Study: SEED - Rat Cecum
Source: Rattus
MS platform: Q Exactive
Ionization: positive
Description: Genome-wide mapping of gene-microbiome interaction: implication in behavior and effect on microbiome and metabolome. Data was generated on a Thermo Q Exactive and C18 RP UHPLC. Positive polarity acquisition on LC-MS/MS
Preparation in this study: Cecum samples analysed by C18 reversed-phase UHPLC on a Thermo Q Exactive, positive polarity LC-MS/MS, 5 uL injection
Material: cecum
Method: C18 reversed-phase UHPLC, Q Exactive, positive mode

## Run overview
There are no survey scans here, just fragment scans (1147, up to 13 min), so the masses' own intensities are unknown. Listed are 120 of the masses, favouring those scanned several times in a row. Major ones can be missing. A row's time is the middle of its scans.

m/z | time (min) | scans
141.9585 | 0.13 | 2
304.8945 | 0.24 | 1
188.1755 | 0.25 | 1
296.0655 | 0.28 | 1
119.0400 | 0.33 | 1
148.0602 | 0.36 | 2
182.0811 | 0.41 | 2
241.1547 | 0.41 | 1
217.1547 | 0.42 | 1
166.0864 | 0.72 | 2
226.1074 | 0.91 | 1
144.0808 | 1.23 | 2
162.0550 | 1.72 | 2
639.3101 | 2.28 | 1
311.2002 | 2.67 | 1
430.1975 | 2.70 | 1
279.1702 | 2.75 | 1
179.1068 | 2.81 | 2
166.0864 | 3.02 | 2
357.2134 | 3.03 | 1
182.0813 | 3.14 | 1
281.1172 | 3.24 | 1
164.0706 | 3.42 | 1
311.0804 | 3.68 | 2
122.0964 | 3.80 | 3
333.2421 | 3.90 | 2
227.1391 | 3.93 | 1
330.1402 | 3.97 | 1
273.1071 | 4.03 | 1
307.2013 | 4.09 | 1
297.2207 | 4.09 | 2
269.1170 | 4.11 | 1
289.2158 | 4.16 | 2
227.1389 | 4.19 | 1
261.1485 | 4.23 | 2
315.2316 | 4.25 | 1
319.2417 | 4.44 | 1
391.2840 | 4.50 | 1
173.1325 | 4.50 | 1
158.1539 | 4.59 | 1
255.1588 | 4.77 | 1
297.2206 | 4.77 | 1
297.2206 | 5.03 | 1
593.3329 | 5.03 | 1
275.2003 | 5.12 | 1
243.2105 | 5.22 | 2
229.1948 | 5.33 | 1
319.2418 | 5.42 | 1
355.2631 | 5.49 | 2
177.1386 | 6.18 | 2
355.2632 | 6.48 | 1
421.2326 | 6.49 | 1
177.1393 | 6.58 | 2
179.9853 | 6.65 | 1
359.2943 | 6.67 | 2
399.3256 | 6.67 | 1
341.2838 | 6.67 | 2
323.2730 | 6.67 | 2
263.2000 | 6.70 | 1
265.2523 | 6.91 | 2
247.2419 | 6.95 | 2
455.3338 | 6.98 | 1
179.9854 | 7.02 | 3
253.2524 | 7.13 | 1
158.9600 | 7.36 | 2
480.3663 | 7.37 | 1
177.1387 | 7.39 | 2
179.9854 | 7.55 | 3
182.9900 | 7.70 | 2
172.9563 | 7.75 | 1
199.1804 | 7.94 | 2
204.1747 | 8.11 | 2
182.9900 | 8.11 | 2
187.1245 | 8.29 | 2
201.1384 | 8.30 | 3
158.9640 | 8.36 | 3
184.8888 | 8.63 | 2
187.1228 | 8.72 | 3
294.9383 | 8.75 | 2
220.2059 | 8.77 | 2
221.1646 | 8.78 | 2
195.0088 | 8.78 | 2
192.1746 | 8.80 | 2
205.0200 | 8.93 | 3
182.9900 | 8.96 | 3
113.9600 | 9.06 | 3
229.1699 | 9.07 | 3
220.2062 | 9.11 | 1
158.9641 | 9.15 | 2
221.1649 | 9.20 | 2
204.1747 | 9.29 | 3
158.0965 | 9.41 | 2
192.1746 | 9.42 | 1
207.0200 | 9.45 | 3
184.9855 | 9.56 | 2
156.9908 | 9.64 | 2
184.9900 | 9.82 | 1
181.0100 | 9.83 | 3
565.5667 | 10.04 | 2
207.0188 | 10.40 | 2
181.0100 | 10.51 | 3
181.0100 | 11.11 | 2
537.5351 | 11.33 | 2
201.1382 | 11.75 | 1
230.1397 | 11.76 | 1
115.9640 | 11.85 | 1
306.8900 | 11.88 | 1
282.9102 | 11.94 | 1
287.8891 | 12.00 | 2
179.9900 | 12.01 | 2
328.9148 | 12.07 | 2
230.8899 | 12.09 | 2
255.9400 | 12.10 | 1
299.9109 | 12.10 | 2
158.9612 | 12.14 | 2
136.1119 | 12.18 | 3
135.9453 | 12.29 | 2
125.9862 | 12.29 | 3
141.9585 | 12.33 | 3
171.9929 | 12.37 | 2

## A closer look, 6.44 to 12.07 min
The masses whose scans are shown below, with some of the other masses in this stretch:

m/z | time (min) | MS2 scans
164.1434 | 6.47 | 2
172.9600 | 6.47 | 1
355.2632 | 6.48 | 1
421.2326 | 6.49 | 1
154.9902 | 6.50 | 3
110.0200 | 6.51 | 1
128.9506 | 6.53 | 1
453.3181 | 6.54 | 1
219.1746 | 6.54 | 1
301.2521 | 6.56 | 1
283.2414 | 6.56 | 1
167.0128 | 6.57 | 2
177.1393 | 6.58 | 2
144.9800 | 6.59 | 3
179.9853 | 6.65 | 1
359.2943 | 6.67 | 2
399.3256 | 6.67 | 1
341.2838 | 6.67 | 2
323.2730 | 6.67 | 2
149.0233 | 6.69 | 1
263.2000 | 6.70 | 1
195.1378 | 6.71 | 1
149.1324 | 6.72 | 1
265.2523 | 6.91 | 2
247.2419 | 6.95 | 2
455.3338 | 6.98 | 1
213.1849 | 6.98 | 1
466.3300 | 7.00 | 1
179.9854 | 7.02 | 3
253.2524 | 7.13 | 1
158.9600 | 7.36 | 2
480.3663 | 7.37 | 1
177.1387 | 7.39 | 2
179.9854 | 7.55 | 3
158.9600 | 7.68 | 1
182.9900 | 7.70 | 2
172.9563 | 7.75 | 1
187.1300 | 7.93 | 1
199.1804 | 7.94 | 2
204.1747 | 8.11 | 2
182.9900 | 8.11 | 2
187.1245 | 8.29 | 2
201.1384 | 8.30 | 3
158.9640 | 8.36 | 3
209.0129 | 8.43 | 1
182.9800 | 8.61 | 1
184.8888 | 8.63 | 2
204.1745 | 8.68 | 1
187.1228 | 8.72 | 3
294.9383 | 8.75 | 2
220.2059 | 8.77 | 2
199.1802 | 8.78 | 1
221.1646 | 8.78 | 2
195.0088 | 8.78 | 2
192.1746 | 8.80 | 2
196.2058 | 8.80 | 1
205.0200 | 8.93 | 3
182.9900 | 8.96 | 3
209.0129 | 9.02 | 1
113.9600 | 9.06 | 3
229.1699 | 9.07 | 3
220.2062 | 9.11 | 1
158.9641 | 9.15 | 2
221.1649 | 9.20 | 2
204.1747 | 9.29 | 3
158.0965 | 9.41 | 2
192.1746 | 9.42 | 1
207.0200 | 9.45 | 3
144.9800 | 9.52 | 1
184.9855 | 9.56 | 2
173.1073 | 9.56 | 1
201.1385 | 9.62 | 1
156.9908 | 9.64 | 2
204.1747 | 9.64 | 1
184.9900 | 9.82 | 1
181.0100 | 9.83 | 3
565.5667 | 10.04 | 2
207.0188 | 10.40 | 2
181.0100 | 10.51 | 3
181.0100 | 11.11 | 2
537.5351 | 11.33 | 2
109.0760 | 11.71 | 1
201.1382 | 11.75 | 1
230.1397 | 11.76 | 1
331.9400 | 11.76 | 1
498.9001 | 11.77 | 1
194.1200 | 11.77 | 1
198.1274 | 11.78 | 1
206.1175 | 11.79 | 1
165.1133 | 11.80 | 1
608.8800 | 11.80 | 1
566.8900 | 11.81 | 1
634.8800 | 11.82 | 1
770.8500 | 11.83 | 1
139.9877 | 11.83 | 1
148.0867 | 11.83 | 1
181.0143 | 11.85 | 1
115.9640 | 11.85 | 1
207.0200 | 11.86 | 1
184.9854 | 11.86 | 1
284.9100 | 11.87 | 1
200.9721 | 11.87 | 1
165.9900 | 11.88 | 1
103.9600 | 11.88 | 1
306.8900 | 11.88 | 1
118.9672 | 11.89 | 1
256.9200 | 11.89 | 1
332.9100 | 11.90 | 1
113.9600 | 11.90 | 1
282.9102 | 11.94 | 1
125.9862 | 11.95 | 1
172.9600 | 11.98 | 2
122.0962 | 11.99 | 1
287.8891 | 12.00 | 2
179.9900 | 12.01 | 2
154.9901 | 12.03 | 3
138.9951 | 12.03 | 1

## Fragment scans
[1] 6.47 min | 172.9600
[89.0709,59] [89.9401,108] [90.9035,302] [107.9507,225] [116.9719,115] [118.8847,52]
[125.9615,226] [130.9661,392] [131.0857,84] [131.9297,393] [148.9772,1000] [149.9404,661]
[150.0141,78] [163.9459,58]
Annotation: Likely inorganic or metal-containing ion.

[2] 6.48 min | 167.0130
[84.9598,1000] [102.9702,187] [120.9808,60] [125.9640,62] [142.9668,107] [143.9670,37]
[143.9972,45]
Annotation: Likely inorganic or metal-containing ion.

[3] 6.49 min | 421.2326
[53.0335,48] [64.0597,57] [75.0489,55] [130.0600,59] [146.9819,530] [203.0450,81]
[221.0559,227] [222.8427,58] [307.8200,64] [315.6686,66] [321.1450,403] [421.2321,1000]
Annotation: Likely formula C18H39O7P ([M+Na]+, ion C18H39NaO7P+).

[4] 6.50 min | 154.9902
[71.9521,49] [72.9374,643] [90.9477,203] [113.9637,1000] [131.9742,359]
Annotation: Likely inorganic or metal-containing ion.

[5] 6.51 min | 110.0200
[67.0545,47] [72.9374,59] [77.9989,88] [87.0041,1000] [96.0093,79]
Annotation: Likely inorganic or metal-containing ion. This scan alone may not settle the call.

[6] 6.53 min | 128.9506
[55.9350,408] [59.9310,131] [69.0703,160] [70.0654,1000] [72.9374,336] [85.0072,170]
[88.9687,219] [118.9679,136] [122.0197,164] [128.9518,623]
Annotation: Reads as iron adduct ion (FeC2H3NO2+). This scan alone may not settle the call.

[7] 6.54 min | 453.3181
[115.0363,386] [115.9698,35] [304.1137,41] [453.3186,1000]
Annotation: Likely formula C24H46O6 ([M+Na]+, ion C24H46NaO6+).
Assigned peaks: 453.3186 = C24H46NaO6+ (precursor); 115.0363 = C3H8NaO3+

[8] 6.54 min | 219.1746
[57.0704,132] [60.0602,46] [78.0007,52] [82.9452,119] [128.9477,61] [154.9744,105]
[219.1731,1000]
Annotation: The ion is C15H23O+. This scan alone may not settle the call.

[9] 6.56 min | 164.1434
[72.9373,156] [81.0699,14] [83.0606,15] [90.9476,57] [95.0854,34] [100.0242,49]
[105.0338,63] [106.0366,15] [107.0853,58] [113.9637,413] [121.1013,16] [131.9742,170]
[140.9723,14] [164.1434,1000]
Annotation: Likely inorganic or metal-containing ion. This scan alone may not settle the call.

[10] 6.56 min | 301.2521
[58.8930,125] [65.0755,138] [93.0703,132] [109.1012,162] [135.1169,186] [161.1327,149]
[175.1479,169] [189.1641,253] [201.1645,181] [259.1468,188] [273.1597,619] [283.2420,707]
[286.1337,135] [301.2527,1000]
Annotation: Likely formula C21H32O ([M+H]+, ion C21H33O+).
Candidates, with the chance of each: Allylestrenol, C=CCC1(O)CCC2C3CCC4=CCCCC4C3CCC21C as [M+H]+, p=22%; 5alpha-Pregn-2-en-20-one, CC(=O)C1CCC2C3CCC4CC=CCC4(C)C3CCC12C as [M+H]+, p=13%; C=C1CC2C3CCC(=O)C3(C)CCC2C2(C)CCC(C)CC12 as [M+H]+, p=8%; 3alpha-hydroxy-5alpha-pregnan-20-one, CC(=O)C1CCC2C3CCC4CC(O)CCC4(C)C3CCC12C as [M+H-H2O]+, p=8%; not listed, p=49%
Assigned peaks: 301.2527 = C21H33O+ (precursor); 283.2420 = C21H31+ loss of H2O; 201.1645 = C15H21+; 189.1641 = C14H21+; 175.1479 = C13H19+; 161.1327 = C12H17+; 135.1169 = C10H15+; 109.1012 = C8H13+; 93.0703 = C7H9+

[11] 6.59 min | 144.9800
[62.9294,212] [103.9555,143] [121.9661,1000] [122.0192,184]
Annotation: Likely inorganic or metal-containing ion.

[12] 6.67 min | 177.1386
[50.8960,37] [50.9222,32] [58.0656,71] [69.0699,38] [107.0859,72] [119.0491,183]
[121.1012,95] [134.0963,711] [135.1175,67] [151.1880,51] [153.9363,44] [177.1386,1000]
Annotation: Likely formula C11H16N2 ([M+H]+, ion C11H17N2+).
Candidates for C11H16N2 [M+H]+, with the chance of each: 1-(3-Methylphenyl)piperazine, Cc1cccc(N2CCNCC2)c1, p=20%; 1-(4-methylphenyl)piperazine, Cc1ccc(N2CCNCC2)cc1, p=5%; Ortho-Methylphenylpiperazine, Cc1ccccc1N1CCNCC1, p=3%; 1-methyl-3-phenylpiperazine, CN1CCNC(c2ccccc2)C1, p=3%; not listed, p=69%
Assigned peaks: 177.1386 = C11H17N2+ (precursor); 135.1175 = C10H15+ loss of CH2N2; 134.0963 = C9H12N+ loss of C2H5N; 121.1012 = C9H13+ loss of C2H4N2; 107.0859 = C8H11+ loss of C3H6N2; 69.0699 = C5H9+; 58.0656 = C3H8N+

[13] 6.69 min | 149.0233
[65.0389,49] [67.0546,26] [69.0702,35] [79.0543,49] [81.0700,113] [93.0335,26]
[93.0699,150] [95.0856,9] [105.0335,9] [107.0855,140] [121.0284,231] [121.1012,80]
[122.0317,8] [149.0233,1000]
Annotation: The ion is C8H5O3+.

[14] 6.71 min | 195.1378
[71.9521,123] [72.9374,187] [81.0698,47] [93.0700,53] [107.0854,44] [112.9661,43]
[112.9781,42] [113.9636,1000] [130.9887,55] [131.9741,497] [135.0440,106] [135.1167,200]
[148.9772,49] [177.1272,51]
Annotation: Likely formula C12H18O2 ([M+H]+, ion C12H19O2+). Some main peaks are unassigned, so the spectrum may be mixed.

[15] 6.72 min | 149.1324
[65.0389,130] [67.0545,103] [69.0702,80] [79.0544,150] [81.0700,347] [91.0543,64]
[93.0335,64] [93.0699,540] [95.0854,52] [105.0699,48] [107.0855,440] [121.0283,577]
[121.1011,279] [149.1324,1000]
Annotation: The ion is C11H17+.
Assigned peaks: 149.1324 = C11H17+ (precursor); 121.1011 = C9H13+ loss of C2H4; 107.0855 = C8H11+ loss of C3H6; 105.0699 = C8H9+ loss of C3H8; 95.0854 = C7H11+ loss of C4H6; 93.0699 = C7H9+ loss of C4H8; 91.0543 = C7H7+ loss of C4H10; 81.0700 = C6H9+ loss of C5H8; 79.0544 = C6H7+ loss of C5H10; 69.0702 = C5H9+ loss of C6H8; 67.0545 = C5H7+ loss of C6H10; 65.0389 = C5H5+ loss of C6H12

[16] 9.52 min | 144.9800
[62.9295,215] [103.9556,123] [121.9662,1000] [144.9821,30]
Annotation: Likely inorganic or metal-containing ion. This scan alone may not settle the call.

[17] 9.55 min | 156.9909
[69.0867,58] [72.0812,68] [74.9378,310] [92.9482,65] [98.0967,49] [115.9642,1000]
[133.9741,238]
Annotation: Likely inorganic or metal-containing ion.

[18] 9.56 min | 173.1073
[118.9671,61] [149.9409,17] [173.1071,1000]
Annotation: Ion formula probably C11H13N2+. This scan alone may not settle the call.

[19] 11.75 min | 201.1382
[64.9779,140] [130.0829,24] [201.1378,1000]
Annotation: Ion formula probably C13H17N2+. This scan alone may not settle the call.

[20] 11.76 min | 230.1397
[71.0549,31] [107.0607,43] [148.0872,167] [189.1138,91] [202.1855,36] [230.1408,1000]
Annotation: Ion formula probably C12H16N5+.
Assigned peaks: 230.1408 = C12H16N5+ (precursor); 189.1138 = C10H13N4+ loss of C2H3N; 148.0872 = C8H10N3+ loss of C4H6N2; 107.0607 = C6H7N2+

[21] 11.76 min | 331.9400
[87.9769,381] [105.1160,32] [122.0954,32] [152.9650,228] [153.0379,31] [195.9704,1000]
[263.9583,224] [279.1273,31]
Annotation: Likely inorganic or metal-containing ion.

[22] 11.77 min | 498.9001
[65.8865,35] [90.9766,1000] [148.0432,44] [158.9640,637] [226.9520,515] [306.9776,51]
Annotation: Likely salt cluster ion.

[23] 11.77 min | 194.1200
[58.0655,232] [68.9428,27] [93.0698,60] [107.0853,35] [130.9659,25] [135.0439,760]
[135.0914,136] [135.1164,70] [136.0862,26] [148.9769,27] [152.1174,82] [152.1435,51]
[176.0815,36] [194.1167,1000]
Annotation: Likely formula C11H15NO2 ([M+H]+, ion C11H16NO2+).
Assigned peaks: 194.1167 = C11H16NO2+ (precursor); 135.1164 = C10H15+ loss of CHNO2; 135.0439 = C8H7O2+ loss of C3H9N; 107.0853 = C8H11+ loss of C3H5NO2; 93.0698 = C7H9+; 58.0655 = C3H8N+

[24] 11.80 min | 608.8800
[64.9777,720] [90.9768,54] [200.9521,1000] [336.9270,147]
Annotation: Likely inorganic or metal-containing ion.

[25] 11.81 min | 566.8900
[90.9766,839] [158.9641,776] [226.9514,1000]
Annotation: Likely salt cluster ion.

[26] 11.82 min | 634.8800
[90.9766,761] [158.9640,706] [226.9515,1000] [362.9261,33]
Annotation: Likely salt cluster ion.

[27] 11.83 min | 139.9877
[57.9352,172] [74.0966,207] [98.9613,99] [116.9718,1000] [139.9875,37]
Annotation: Reads as nickel adduct ion (NiC4H6N2+).

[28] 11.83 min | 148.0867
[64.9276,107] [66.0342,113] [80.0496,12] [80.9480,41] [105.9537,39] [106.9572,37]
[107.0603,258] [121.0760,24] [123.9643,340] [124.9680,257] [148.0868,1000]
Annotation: Ion formula probably C8H10N3+.

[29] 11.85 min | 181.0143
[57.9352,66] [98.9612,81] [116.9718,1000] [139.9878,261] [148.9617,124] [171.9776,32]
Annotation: Likely inorganic or metal-containing ion.

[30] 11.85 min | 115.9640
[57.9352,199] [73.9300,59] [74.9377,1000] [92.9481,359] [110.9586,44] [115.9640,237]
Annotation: Likely inorganic or metal-containing ion.

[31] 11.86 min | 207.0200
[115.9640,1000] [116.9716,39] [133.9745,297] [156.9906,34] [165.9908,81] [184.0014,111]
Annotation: Likely inorganic or metal-containing ion. This scan alone may not settle the call.

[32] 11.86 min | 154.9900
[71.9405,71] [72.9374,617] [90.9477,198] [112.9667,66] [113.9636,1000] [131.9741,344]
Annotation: Likely inorganic or metal-containing ion.

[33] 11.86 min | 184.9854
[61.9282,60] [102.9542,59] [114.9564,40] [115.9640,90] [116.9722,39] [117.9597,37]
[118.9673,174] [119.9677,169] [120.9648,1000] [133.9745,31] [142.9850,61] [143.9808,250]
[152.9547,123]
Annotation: Likely inorganic or metal-containing ion.

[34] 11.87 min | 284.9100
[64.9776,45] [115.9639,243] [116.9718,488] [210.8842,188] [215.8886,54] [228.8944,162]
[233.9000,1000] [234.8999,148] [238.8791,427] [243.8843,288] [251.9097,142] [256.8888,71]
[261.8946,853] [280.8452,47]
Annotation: Likely inorganic or metal-containing ion.

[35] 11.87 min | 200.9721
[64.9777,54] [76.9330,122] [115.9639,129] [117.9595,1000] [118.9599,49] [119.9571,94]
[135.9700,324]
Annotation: Likely inorganic or metal-containing ion.

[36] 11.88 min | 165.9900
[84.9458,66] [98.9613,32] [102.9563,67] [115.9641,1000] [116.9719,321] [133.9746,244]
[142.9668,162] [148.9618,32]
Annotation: Likely inorganic or metal-containing ion.

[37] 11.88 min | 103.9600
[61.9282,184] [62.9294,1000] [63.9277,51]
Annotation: Likely inorganic or metal-containing ion.

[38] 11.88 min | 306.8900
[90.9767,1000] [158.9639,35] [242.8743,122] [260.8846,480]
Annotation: Likely inorganic or metal-containing ion.

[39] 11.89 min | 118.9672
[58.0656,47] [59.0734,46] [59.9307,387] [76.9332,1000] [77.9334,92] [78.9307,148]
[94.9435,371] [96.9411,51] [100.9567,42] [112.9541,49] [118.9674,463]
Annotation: Likely inorganic or metal-containing ion.

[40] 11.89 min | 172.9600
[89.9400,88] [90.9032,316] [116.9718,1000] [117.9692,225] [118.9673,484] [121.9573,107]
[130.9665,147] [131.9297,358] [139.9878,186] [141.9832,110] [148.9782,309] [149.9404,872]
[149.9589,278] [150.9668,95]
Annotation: Likely inorganic or metal-containing ion.

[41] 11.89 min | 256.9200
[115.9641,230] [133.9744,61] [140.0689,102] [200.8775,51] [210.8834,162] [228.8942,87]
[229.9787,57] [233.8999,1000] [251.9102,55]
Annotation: Likely inorganic or metal-containing ion.

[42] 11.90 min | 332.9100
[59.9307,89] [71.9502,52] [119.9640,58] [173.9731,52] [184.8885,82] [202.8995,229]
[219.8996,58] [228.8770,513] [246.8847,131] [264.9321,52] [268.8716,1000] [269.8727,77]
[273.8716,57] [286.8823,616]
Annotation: Likely inorganic or metal-containing ion.

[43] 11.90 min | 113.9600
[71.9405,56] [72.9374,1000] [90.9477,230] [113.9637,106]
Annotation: Likely inorganic or metal-containing ion.

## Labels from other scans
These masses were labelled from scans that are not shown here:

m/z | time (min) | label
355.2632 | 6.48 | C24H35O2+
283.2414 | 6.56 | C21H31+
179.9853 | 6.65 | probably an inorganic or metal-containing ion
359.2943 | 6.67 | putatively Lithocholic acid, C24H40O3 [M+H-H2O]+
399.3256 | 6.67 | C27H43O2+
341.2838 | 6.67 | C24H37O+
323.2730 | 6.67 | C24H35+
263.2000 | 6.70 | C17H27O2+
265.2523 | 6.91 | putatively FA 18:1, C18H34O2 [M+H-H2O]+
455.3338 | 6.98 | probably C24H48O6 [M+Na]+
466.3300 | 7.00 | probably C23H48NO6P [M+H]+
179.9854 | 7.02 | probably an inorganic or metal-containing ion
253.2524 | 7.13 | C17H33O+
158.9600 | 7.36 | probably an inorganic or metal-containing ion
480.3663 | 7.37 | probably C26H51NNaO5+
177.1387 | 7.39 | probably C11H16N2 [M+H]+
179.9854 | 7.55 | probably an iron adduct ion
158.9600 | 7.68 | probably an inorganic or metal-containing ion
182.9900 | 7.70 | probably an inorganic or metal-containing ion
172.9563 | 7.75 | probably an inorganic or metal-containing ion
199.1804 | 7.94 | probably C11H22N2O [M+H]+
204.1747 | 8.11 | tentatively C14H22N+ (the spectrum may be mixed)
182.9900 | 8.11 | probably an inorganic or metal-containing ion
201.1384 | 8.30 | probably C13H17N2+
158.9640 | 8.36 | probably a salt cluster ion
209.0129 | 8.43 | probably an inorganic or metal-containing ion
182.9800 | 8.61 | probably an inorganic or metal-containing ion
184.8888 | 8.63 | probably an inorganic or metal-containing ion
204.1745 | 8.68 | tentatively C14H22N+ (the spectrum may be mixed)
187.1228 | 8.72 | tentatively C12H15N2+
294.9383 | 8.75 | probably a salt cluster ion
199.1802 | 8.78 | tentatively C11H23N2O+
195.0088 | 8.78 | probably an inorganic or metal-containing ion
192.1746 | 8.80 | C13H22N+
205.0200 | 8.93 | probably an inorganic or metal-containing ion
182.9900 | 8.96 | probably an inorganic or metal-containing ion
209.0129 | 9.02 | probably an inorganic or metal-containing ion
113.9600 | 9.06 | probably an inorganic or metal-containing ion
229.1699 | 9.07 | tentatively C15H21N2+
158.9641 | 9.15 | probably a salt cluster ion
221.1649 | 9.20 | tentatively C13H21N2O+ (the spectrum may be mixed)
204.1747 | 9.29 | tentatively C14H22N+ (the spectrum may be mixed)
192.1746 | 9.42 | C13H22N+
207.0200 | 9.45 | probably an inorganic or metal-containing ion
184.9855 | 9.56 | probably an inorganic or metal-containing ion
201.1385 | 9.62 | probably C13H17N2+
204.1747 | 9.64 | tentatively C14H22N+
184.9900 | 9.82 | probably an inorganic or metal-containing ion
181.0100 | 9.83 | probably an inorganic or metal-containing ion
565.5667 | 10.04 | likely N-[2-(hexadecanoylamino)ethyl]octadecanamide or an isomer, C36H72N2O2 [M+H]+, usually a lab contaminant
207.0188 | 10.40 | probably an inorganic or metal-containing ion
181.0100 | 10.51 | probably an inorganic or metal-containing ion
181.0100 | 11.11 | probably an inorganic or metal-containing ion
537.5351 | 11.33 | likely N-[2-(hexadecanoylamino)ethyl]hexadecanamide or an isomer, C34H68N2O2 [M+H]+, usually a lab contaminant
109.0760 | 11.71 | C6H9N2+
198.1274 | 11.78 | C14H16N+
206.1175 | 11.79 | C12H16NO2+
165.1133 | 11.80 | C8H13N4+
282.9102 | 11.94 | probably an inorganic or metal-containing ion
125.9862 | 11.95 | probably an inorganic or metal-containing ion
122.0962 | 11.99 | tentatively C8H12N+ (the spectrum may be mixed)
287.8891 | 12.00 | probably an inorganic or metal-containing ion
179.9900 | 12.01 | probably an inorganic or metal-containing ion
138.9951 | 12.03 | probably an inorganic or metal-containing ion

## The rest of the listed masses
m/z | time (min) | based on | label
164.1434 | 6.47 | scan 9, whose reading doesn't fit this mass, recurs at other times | no label (perhaps background, or a peak's tail)
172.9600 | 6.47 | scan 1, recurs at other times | probably an inorganic or metal-containing ion (perhaps background, or a peak's tail)
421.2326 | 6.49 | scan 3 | probably C18H39O7P [M+Na]+
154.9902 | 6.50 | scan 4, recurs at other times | probably an inorganic or metal-containing ion (perhaps background, or a peak's tail)
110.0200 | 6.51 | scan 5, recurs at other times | probably an inorganic or metal-containing ion (perhaps background, or a peak's tail)
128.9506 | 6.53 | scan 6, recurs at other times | probably an iron adduct ion (perhaps background, or a peak's tail)
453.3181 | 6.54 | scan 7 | probably C24H46O6 [M+Na]+
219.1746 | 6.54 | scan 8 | probably C15H23O+
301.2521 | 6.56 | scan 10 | probably C21H32O [M+H]+
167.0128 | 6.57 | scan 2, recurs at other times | probably an inorganic or metal-containing ion (perhaps background, or a peak's tail)
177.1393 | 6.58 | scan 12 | probably C11H16N2 [M+H]+
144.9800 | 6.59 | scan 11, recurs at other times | probably an inorganic or metal-containing ion (perhaps background, or a peak's tail)
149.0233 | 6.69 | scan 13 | probably C8H5O3+
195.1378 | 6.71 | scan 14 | probably C12H18O2 [M+H]+ (the spectrum may be mixed)
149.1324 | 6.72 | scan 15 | C11H17+
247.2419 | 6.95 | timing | probably [M+H-2H2O]+ of the molecule that gives 265.2523 (putatively FA 18:1)
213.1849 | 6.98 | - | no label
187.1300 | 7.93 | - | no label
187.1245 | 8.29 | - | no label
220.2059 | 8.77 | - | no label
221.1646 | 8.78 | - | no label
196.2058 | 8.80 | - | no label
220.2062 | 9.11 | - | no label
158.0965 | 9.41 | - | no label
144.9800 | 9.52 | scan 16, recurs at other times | probably an inorganic or metal-containing ion (perhaps background, or a peak's tail)
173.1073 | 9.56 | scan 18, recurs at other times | tentatively C11H13N2+ (perhaps background, or a peak's tail)
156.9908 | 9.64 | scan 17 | probably an inorganic or metal-containing ion
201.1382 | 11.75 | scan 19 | tentatively C13H17N2+
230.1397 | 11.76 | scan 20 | tentatively C12H16N5+
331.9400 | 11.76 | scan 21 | probably an inorganic or metal-containing ion
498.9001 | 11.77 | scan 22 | probably a salt cluster ion
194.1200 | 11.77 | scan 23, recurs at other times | probably C11H15NO2 [M+H]+ (perhaps background, or a peak's tail)
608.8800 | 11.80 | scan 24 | probably an inorganic or metal-containing ion
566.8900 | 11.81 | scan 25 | probably a salt cluster ion
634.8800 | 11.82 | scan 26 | probably a salt cluster ion
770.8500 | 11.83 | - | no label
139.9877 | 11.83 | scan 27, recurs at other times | probably a nickel adduct ion (perhaps background, or a peak's tail)
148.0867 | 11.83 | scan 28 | tentatively C8H10N3+
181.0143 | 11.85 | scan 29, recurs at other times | probably an inorganic or metal-containing ion (perhaps background, or a peak's tail)
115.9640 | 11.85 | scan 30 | probably an inorganic or metal-containing ion
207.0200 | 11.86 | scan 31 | probably an inorganic or metal-containing ion
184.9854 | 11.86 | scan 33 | probably an inorganic or metal-containing ion
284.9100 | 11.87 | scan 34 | probably an inorganic or metal-containing ion
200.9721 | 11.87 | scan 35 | probably an inorganic or metal-containing ion
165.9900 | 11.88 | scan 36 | probably an inorganic or metal-containing ion
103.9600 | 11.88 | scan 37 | probably an inorganic or metal-containing ion
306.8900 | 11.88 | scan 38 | probably an inorganic or metal-containing ion
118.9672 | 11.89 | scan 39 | probably an inorganic or metal-containing ion
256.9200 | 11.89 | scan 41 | probably an inorganic or metal-containing ion
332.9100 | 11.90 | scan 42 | probably an inorganic or metal-containing ion
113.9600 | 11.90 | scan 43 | probably an inorganic or metal-containing ion
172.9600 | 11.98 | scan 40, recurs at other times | probably an inorganic or metal-containing ion (perhaps background, or a peak's tail)
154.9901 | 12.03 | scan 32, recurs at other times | probably an inorganic or metal-containing ion (perhaps background, or a peak's tail)

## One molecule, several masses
- At 6.91 min, 2 masses probably come from one molecule, putatively FA 18:1 (C18H34O2): 265.2523 [M+H-H2O]+ and 247.2419 [M+H-2H2O]+.